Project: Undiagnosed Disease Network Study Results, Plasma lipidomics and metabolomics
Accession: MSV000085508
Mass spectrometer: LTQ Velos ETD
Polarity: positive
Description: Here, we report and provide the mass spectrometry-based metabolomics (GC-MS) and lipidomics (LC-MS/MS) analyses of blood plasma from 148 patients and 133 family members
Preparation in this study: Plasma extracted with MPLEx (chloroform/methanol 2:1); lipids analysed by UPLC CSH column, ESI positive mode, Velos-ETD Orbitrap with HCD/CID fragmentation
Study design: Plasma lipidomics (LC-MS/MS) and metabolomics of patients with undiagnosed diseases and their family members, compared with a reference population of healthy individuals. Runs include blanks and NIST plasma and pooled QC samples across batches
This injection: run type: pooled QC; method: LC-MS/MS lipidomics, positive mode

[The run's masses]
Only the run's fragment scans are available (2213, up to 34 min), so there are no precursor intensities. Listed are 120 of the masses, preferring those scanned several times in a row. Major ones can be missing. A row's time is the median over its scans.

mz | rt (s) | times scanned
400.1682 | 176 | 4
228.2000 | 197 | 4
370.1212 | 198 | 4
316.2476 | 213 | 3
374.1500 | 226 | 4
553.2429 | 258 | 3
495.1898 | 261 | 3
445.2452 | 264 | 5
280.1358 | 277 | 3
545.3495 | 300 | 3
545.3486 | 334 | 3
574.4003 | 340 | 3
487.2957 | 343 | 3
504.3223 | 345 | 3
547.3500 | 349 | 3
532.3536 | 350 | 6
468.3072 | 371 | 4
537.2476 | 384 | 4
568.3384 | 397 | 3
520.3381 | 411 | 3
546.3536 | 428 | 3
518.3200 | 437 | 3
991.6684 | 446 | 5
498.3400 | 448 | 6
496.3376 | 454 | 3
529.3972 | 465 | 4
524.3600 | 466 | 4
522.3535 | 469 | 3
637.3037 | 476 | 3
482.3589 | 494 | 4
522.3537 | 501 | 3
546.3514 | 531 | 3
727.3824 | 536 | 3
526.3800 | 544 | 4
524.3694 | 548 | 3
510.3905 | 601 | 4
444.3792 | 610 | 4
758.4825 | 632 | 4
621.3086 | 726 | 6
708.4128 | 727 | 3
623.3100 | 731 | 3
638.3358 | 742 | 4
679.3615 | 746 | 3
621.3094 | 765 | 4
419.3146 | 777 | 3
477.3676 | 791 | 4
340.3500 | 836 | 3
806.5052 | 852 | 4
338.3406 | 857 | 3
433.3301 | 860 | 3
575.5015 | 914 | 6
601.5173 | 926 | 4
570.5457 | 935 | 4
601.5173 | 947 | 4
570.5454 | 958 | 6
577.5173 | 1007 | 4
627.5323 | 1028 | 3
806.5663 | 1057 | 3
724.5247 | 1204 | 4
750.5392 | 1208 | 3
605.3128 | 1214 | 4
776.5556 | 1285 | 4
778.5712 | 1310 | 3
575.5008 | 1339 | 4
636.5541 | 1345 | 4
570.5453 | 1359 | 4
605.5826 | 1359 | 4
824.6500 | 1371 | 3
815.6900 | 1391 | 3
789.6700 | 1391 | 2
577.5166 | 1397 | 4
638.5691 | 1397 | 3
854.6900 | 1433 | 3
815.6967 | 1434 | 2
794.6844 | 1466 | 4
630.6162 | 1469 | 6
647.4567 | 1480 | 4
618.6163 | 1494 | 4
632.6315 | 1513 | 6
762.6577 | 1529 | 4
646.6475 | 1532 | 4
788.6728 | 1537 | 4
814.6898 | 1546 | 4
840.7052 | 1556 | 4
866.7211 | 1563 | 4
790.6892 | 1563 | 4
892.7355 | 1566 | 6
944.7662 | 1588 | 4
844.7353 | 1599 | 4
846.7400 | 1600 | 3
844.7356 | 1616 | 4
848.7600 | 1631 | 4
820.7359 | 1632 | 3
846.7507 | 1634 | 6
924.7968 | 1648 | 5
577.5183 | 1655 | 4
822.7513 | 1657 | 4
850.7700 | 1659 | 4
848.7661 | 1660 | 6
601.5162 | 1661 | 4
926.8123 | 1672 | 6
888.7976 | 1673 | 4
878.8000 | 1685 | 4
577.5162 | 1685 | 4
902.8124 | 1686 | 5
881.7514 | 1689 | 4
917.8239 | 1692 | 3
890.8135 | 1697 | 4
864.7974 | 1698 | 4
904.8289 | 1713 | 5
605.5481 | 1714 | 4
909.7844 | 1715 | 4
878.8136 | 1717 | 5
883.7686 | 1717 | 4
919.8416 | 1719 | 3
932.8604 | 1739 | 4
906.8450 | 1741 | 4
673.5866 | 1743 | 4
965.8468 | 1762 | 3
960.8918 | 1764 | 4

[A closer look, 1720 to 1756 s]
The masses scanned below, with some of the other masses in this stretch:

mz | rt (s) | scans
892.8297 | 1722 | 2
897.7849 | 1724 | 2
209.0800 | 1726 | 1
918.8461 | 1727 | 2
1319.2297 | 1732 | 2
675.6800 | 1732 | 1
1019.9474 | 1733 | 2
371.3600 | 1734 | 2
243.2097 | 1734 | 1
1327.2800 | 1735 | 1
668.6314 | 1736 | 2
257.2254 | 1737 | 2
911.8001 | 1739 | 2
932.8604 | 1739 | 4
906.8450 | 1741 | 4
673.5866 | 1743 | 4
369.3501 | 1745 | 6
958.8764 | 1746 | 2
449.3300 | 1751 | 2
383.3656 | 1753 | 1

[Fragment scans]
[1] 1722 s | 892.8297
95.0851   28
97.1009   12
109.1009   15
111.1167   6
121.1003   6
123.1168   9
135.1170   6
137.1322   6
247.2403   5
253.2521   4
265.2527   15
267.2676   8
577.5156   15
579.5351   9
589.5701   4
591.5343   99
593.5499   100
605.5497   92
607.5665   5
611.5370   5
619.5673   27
Lipid: TG 53:1 (C56H106O6, [M+NH4]+).
Peaks:
- 619.5673 = C40H75O4+
- 607.5665 = C39H75O4+
- 605.5497 = C39H73O4+
- 593.5499 = C38H73O4+
- 591.5343 = C38H71O4+
- 579.5351 = C37H71O4+
- 577.5156 = C37H69O4+
- 267.2676 = C18H35O+
- 265.2527 = C18H33O+
- 253.2521 = C17H33O+
- 137.1322 = C10H17+
- 135.1170 = C10H15+
- 123.1168 = C9H15+
- 121.1003 = C9H13+
- 111.1167 = C8H15+
- 109.1009 = C8H13+
- 97.1009 = C7H13+
- 95.0851 = C7H11+

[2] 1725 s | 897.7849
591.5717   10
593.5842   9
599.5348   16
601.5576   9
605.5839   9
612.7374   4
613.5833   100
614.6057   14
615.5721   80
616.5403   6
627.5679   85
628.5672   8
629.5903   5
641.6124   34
Elutes with scan 1, and the two masses fit one molecule, C56H106O6, as [M+NH4]+ there and [M+Na]+ here. So this ion is probably C56H106NaO6+.
Peaks:
- 615.5721 = C41H75O3+
- 599.5348 = C38H72NaO3+
- 593.5842 = C39H77O3+
- 591.5717 = C39H75O3+

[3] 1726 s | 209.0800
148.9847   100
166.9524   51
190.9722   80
Best ion formula, uncertain: C11H13O4+. Much of the strong signal is not assigned to this ion.

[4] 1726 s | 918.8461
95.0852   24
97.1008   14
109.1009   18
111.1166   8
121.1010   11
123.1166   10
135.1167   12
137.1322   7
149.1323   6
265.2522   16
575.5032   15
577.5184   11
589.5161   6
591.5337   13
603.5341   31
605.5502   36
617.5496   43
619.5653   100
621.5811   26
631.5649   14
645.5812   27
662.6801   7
[M+NH4]+ of TG 55:2, C58H108O6 (rule-based lipid annotation). Only the total of carbons and double bonds is known.
Peaks:
- 662.6801 = C44H88NO2+
- 645.5812 = C42H77O4+
- 631.5649 = C41H75O4+
- 621.5811 = C40H77O4+
- 619.5653 = C40H75O4+
- 617.5496 = C40H73O4+
- 605.5502 = C39H73O4+
- 603.5341 = C39H71O4+
- 591.5337 = C38H71O4+
- 589.5161 = C38H69O4+
- 577.5184 = C37H69O4+
- 575.5032 = C37H67O4+
- 265.2522 = C18H33O+
- 149.1323 = C11H17+
- 137.1322 = C10H17+
- 135.1167 = C10H15+
- 123.1166 = C9H15+
- 121.1010 = C9H13+
- 111.1166 = C8H15+
- 109.1009 = C8H13+
- 97.1008 = C7H13+
- 95.0852 = C7H11+

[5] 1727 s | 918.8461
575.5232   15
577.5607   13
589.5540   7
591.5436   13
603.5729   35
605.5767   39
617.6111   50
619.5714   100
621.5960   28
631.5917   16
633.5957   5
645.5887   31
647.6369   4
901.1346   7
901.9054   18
Ion formula C58H112NO6+; adduct and structure open.

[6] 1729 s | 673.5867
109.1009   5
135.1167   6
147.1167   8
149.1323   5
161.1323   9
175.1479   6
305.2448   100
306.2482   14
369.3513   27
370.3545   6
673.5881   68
Likely formula C45H78O2 ([M+Na]+, ion C45H78NaO2+). (p = 0.97). Likely class: Steroids and steroid derivatives.
Peaks:
- 673.5881 = C45H78NaO2+ (precursor)
- 369.3513 = C27H45+
- 305.2448 = C18H34NaO2+
- 175.1479 = C13H19+
- 161.1323 = C12H17+
- 149.1323 = C11H17+
- 147.1167 = C11H15+
- 135.1167 = C10H15+
- 109.1009 = C8H13+

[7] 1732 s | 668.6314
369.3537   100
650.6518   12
Ion formula C45H82NO2+; adduct and structure open. A better scan would help confirm this.

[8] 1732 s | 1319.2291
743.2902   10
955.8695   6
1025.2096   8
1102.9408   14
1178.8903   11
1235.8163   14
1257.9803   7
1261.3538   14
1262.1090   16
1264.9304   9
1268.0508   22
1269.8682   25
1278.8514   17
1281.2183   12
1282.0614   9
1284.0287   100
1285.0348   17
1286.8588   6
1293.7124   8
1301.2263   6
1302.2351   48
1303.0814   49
Best ion formula, uncertain: C90H160NO4+. This ion alone may not settle the call. Much of the strong signal is not assigned to this ion.

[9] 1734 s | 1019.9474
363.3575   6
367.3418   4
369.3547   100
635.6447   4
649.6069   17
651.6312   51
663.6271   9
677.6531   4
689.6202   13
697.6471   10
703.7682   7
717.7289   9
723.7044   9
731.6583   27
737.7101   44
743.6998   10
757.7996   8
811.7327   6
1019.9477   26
Best ion formula, uncertain: C72H123O2+. A better scan would help confirm this.

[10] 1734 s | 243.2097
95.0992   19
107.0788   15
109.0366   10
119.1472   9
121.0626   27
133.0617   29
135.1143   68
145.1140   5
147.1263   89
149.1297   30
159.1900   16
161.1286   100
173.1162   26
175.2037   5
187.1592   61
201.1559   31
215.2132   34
Ion formula C18H27+; adduct and structure open. A better scan would help confirm this. Much of the strong signal is not assigned to this ion.

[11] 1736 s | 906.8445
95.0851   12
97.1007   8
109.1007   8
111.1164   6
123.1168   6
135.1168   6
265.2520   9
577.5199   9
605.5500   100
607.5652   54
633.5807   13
triacylglycerol; TG 54:1; C57H108O6; [M+NH4]+. Only the total of carbons and double bonds is known.
Peaks:
- 633.5807 = C41H77O4+
- 607.5652 = C39H75O4+
- 605.5500 = C39H73O4+
- 577.5199 = C37H69O4+
- 265.2520 = C18H33O+
- 135.1168 = C10H15+
- 123.1168 = C9H15+
- 111.1164 = C8H15+
- 109.1007 = C8H13+
- 97.1007 = C7H13+
- 95.0851 = C7H11+

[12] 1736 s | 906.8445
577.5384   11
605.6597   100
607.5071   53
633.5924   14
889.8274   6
Likely formula C57H108O6 ([M+NH4]+, ion C57H112NO6+). (p = 0.96).
Peaks:
- 605.6597 = C42H85O+

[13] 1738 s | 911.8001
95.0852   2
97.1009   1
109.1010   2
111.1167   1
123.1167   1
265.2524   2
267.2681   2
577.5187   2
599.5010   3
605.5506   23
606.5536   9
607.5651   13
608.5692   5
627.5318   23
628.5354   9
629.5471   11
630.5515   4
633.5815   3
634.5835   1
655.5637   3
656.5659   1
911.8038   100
Elutes with scan 11, and the two masses fit one molecule, C57H108O6, as [M+NH4]+ there and [M+Na]+ here. That would make the ion C57H108NaO6+.
Peaks:
- 911.8038 = C57H108NaO6+ (precursor)
- 655.5637 = C41H76NaO4+
- 633.5815 = C41H77O4+
- 627.5318 = C39H72NaO4+
- 607.5651 = C39H75O4+
- 605.5506 = C39H73O4+
- 599.5010 = C37H68NaO4+
- 577.5187 = C37H69O4+
- 267.2681 = C18H35O+
- 265.2524 = C18H33O+
- 123.1167 = C9H15+
- 111.1167 = C8H15+
- 109.1010 = C8H13+
- 97.1009 = C7H13+
- 95.0852 = C7H11+

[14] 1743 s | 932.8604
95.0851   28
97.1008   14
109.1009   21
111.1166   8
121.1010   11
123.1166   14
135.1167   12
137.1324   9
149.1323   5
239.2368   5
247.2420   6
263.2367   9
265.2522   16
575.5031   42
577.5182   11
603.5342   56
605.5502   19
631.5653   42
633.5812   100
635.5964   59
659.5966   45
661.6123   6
Level 3: TG 56:2 | C59H110O6 | [M+NH4]+.
Peaks:
- 661.6123 = C43H81O4+
- 659.5966 = C43H79O4+
- 635.5964 = C41H79O4+
- 633.5812 = C41H77O4+
- 631.5653 = C41H75O4+
- 605.5502 = C39H73O4+
- 603.5342 = C39H71O4+
- 577.5182 = C37H69O4+
- 575.5031 = C37H67O4+
- 265.2522 = C18H33O+
- 263.2367 = C18H31O+
- 247.2420 = C18H31+
- 239.2368 = C16H31O+
- 149.1323 = C11H17+
- 137.1324 = C10H17+
- 135.1167 = C10H15+
- 123.1166 = C9H15+
- 121.1010 = C9H13+
- 111.1166 = C8H15+
- 109.1009 = C8H13+
- 97.1008 = C7H13+
- 95.0851 = C7H11+

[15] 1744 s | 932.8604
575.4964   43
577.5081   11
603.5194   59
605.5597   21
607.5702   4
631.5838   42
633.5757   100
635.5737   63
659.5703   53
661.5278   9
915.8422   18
Ion formula C59H114NO6+; adduct and structure open.

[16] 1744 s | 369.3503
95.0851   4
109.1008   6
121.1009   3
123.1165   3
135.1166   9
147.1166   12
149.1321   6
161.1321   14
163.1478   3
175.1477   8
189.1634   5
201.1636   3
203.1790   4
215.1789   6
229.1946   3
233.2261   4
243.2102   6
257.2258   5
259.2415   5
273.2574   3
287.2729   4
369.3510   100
Ion formula C27H45+; adduct and structure open. (p = 1.00). Likely class: Steroids and steroid derivatives.
Peaks:
- 369.3510 = C27H45+ (precursor)
- 287.2729 = C21H35+ loss of C6H10
- 273.2574 = C20H33+ loss of C7H12
- 259.2415 = C19H31+ loss of C8H14
- 257.2258 = C19H29+ loss of C8H16
- 243.2102 = C18H27+ loss of C9H18
- 233.2261 = C17H29+ loss of C10H16
- 229.1946 = C17H25+ loss of C10H20
- 215.1789 = C16H23+ loss of C11H22
- 203.1790 = C15H23+ loss of C12H22
- 201.1636 = C15H21+ loss of C12H24
- 189.1634 = C14H21+ loss of C13H24
- 175.1477 = C13H19+ loss of C14H26
- 163.1478 = C12H19+
- 161.1321 = C12H17+
- 149.1321 = C11H17+
- 147.1166 = C11H15+
- 135.1166 = C10H15+
- 123.1165 = C9H15+
- 121.1009 = C9H13+
- 109.1008 = C8H13+
- 95.0851 = C7H11+

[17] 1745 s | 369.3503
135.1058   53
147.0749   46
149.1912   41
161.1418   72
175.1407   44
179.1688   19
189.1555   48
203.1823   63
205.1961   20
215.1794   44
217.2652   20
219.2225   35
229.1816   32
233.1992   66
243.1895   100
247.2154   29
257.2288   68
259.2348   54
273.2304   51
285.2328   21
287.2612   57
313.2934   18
Best ion formula, uncertain: C27H45+. A better scan would help confirm this. Much of the strong signal is not assigned to this ion.

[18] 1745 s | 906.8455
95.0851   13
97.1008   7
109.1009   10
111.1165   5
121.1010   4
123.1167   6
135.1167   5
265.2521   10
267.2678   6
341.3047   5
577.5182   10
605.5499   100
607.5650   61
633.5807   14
Lipid: TG 54:1 (C57H108O6, [M+NH4]+).
Peaks:
- 633.5807 = C41H77O4+
- 607.5650 = C39H75O4+
- 605.5499 = C39H73O4+
- 577.5182 = C37H69O4+
- 341.3047 = C21H41O3+
- 267.2678 = C18H35O+
- 265.2521 = C18H33O+
- 135.1167 = C10H15+
- 123.1167 = C9H15+
- 121.1010 = C9H13+
- 111.1165 = C8H15+
- 109.1009 = C8H13+
- 97.1008 = C7H13+
- 95.0851 = C7H11+

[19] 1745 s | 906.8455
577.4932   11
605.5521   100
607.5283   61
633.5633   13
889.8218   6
Best ion formula, uncertain: C57H112NO6+. A better scan would help confirm this.

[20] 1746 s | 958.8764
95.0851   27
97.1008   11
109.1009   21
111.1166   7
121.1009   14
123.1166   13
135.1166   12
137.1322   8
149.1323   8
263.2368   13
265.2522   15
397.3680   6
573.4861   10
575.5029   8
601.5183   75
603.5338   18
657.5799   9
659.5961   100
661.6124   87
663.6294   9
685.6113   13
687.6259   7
Lipid: TG 58:3 (C61H112O6, [M+NH4]+). Only the total of carbons and double bonds is known.
Peaks:
- 687.6259 = C45H83O4+
- 685.6113 = C45H81O4+
- 663.6294 = C43H83O4+
- 661.6124 = C43H81O4+
- 659.5961 = C43H79O4+
- 657.5799 = C43H77O4+
- 603.5338 = C39H71O4+
- 601.5183 = C39H69O4+
- 575.5029 = C37H67O4+
- 573.4861 = C37H65O4+
- 397.3680 = C25H49O3+
- 265.2522 = C18H33O+
- 263.2368 = C18H31O+
- 149.1323 = C11H17+
- 137.1322 = C10H17+
- 135.1166 = C10H15+
- 123.1166 = C9H15+
- 121.1009 = C9H13+
- 111.1166 = C8H15+
- 109.1009 = C8H13+
- 97.1008 = C7H13+
- 95.0851 = C7H11+

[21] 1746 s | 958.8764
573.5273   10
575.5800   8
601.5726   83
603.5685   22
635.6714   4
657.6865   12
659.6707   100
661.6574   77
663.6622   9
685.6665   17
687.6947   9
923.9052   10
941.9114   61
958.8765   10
Likely formula C61H112O6 ([M+NH4]+, ion C61H116NO6+). (p = 0.78).
Peaks:
- 958.8765 = C61H116NO6+ (precursor)
- 685.6665 = C43H89O5+
- 659.6707 = C45H87O2+
- 657.6865 = C46H89O+
- 635.6714 = C43H87O2+
- 603.5685 = C40H75O3+
- 601.5726 = C37H77O5+

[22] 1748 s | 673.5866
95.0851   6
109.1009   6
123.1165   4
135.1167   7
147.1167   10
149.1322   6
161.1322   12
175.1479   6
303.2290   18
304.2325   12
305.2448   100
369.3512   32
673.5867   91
A weak lead: CE 18:1, C45H78O2, [M+Na]+. (p = 0.51).
Peaks:
- 673.5867 = C45H78NaO2+ (precursor)
- 369.3512 = C27H45+
- 305.2448 = C18H34NaO2+
- 303.2290 = C18H32NaO2+
- 175.1479 = C13H19+
- 161.1322 = C12H17+
- 149.1322 = C11H17+
- 147.1167 = C11H15+
- 135.1167 = C10H15+
- 123.1165 = C9H15+
- 109.1009 = C8H13+
- 95.0851 = C7H11+

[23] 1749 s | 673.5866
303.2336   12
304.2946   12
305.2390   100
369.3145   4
Best ion formula, uncertain: C45H78NaO2+. A better scan would help confirm this. Much of the strong signal is not assigned to this ion.

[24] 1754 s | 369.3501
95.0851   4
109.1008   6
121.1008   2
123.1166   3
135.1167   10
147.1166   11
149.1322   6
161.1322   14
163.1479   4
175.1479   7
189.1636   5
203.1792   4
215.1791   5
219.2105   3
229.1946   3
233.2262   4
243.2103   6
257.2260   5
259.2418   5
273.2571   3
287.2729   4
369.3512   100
Ion formula C27H45+; adduct and structure open. (p = 1.00).
Peaks:
- 369.3512 = C27H45+ (precursor)
- 287.2729 = C21H35+ loss of C6H10
- 273.2571 = C20H33+ loss of C7H12
- 259.2418 = C19H31+ loss of C8H14
- 257.2260 = C19H29+ loss of C8H16
- 243.2103 = C18H27+ loss of C9H18
- 233.2262 = C17H29+ loss of C10H16
- 229.1946 = C17H25+ loss of C10H20
- 219.2105 = C16H27+ loss of C11H18
- 215.1791 = C16H23+ loss of C11H22
- 203.1792 = C15H23+ loss of C12H22
- 189.1636 = C14H21+ loss of C13H24
- 175.1479 = C13H19+ loss of C14H26
- 163.1479 = C12H19+
- 161.1322 = C12H17+
- 149.1322 = C11H17+
- 147.1166 = C11H15+
- 135.1167 = C10H15+
- 123.1166 = C9H15+
- 121.1008 = C9H13+
- 109.1008 = C8H13+
- 95.0851 = C7H11+

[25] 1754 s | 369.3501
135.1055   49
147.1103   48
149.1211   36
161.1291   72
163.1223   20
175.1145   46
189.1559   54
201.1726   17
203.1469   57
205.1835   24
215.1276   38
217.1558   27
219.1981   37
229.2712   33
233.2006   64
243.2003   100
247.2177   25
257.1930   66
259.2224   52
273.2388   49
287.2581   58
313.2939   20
Best ion formula, uncertain: C27H45+. A better scan would help confirm this. Much of the strong signal is not assigned to this ion.

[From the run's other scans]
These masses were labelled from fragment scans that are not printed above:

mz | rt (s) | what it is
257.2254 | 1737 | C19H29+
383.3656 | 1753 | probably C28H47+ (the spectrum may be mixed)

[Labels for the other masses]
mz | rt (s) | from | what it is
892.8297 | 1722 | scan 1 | TG 53:1, C56H106O6 [M+NH4]+
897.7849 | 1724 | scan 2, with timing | probably [M+Na]+ of the molecule that gives 892.8297 (TG 53:1)
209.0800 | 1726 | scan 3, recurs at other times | tentatively C11H13O4+ (the spectrum may be mixed) (perhaps background, or a peak's tail)
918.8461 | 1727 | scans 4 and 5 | TG 55:2, C58H108O6 [M+NH4]+
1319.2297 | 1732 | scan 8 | tentatively C90H160NO4+ (the spectrum may be mixed)
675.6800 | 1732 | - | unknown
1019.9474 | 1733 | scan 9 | tentatively C72H123O2+
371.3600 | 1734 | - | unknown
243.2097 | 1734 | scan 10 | probably C18H27+ (the spectrum may be mixed)
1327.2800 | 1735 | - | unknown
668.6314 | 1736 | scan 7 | probably C45H82NO2+
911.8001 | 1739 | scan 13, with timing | probably [M+Na]+ of the molecule that gives 906.8450 (TG 54:1)
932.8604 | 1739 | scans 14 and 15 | TG 56:2, C59H110O6 [M+NH4]+
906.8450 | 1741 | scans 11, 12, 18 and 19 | TG 54:1, C57H108O6 [M+NH4]+
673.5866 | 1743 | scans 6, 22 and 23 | tentatively CE 18:1, C45H78O2 [M+Na]+
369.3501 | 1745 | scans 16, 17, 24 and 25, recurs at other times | C27H45+ (perhaps background, or a peak's tail)
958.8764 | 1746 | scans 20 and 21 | TG 58:3, C61H112O6 [M+NH4]+
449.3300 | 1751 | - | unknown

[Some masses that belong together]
- At 1722 s, 2 masses probably come from one molecule, TG 53:1 (C56H106O6): 892.8297 [M+NH4]+ and 897.7849 [M+Na]+.
- At 1741 s, 2 masses probably come from one molecule, TG 54:1 (C57H108O6): 906.8450 [M+NH4]+ and 911.8001 [M+Na]+.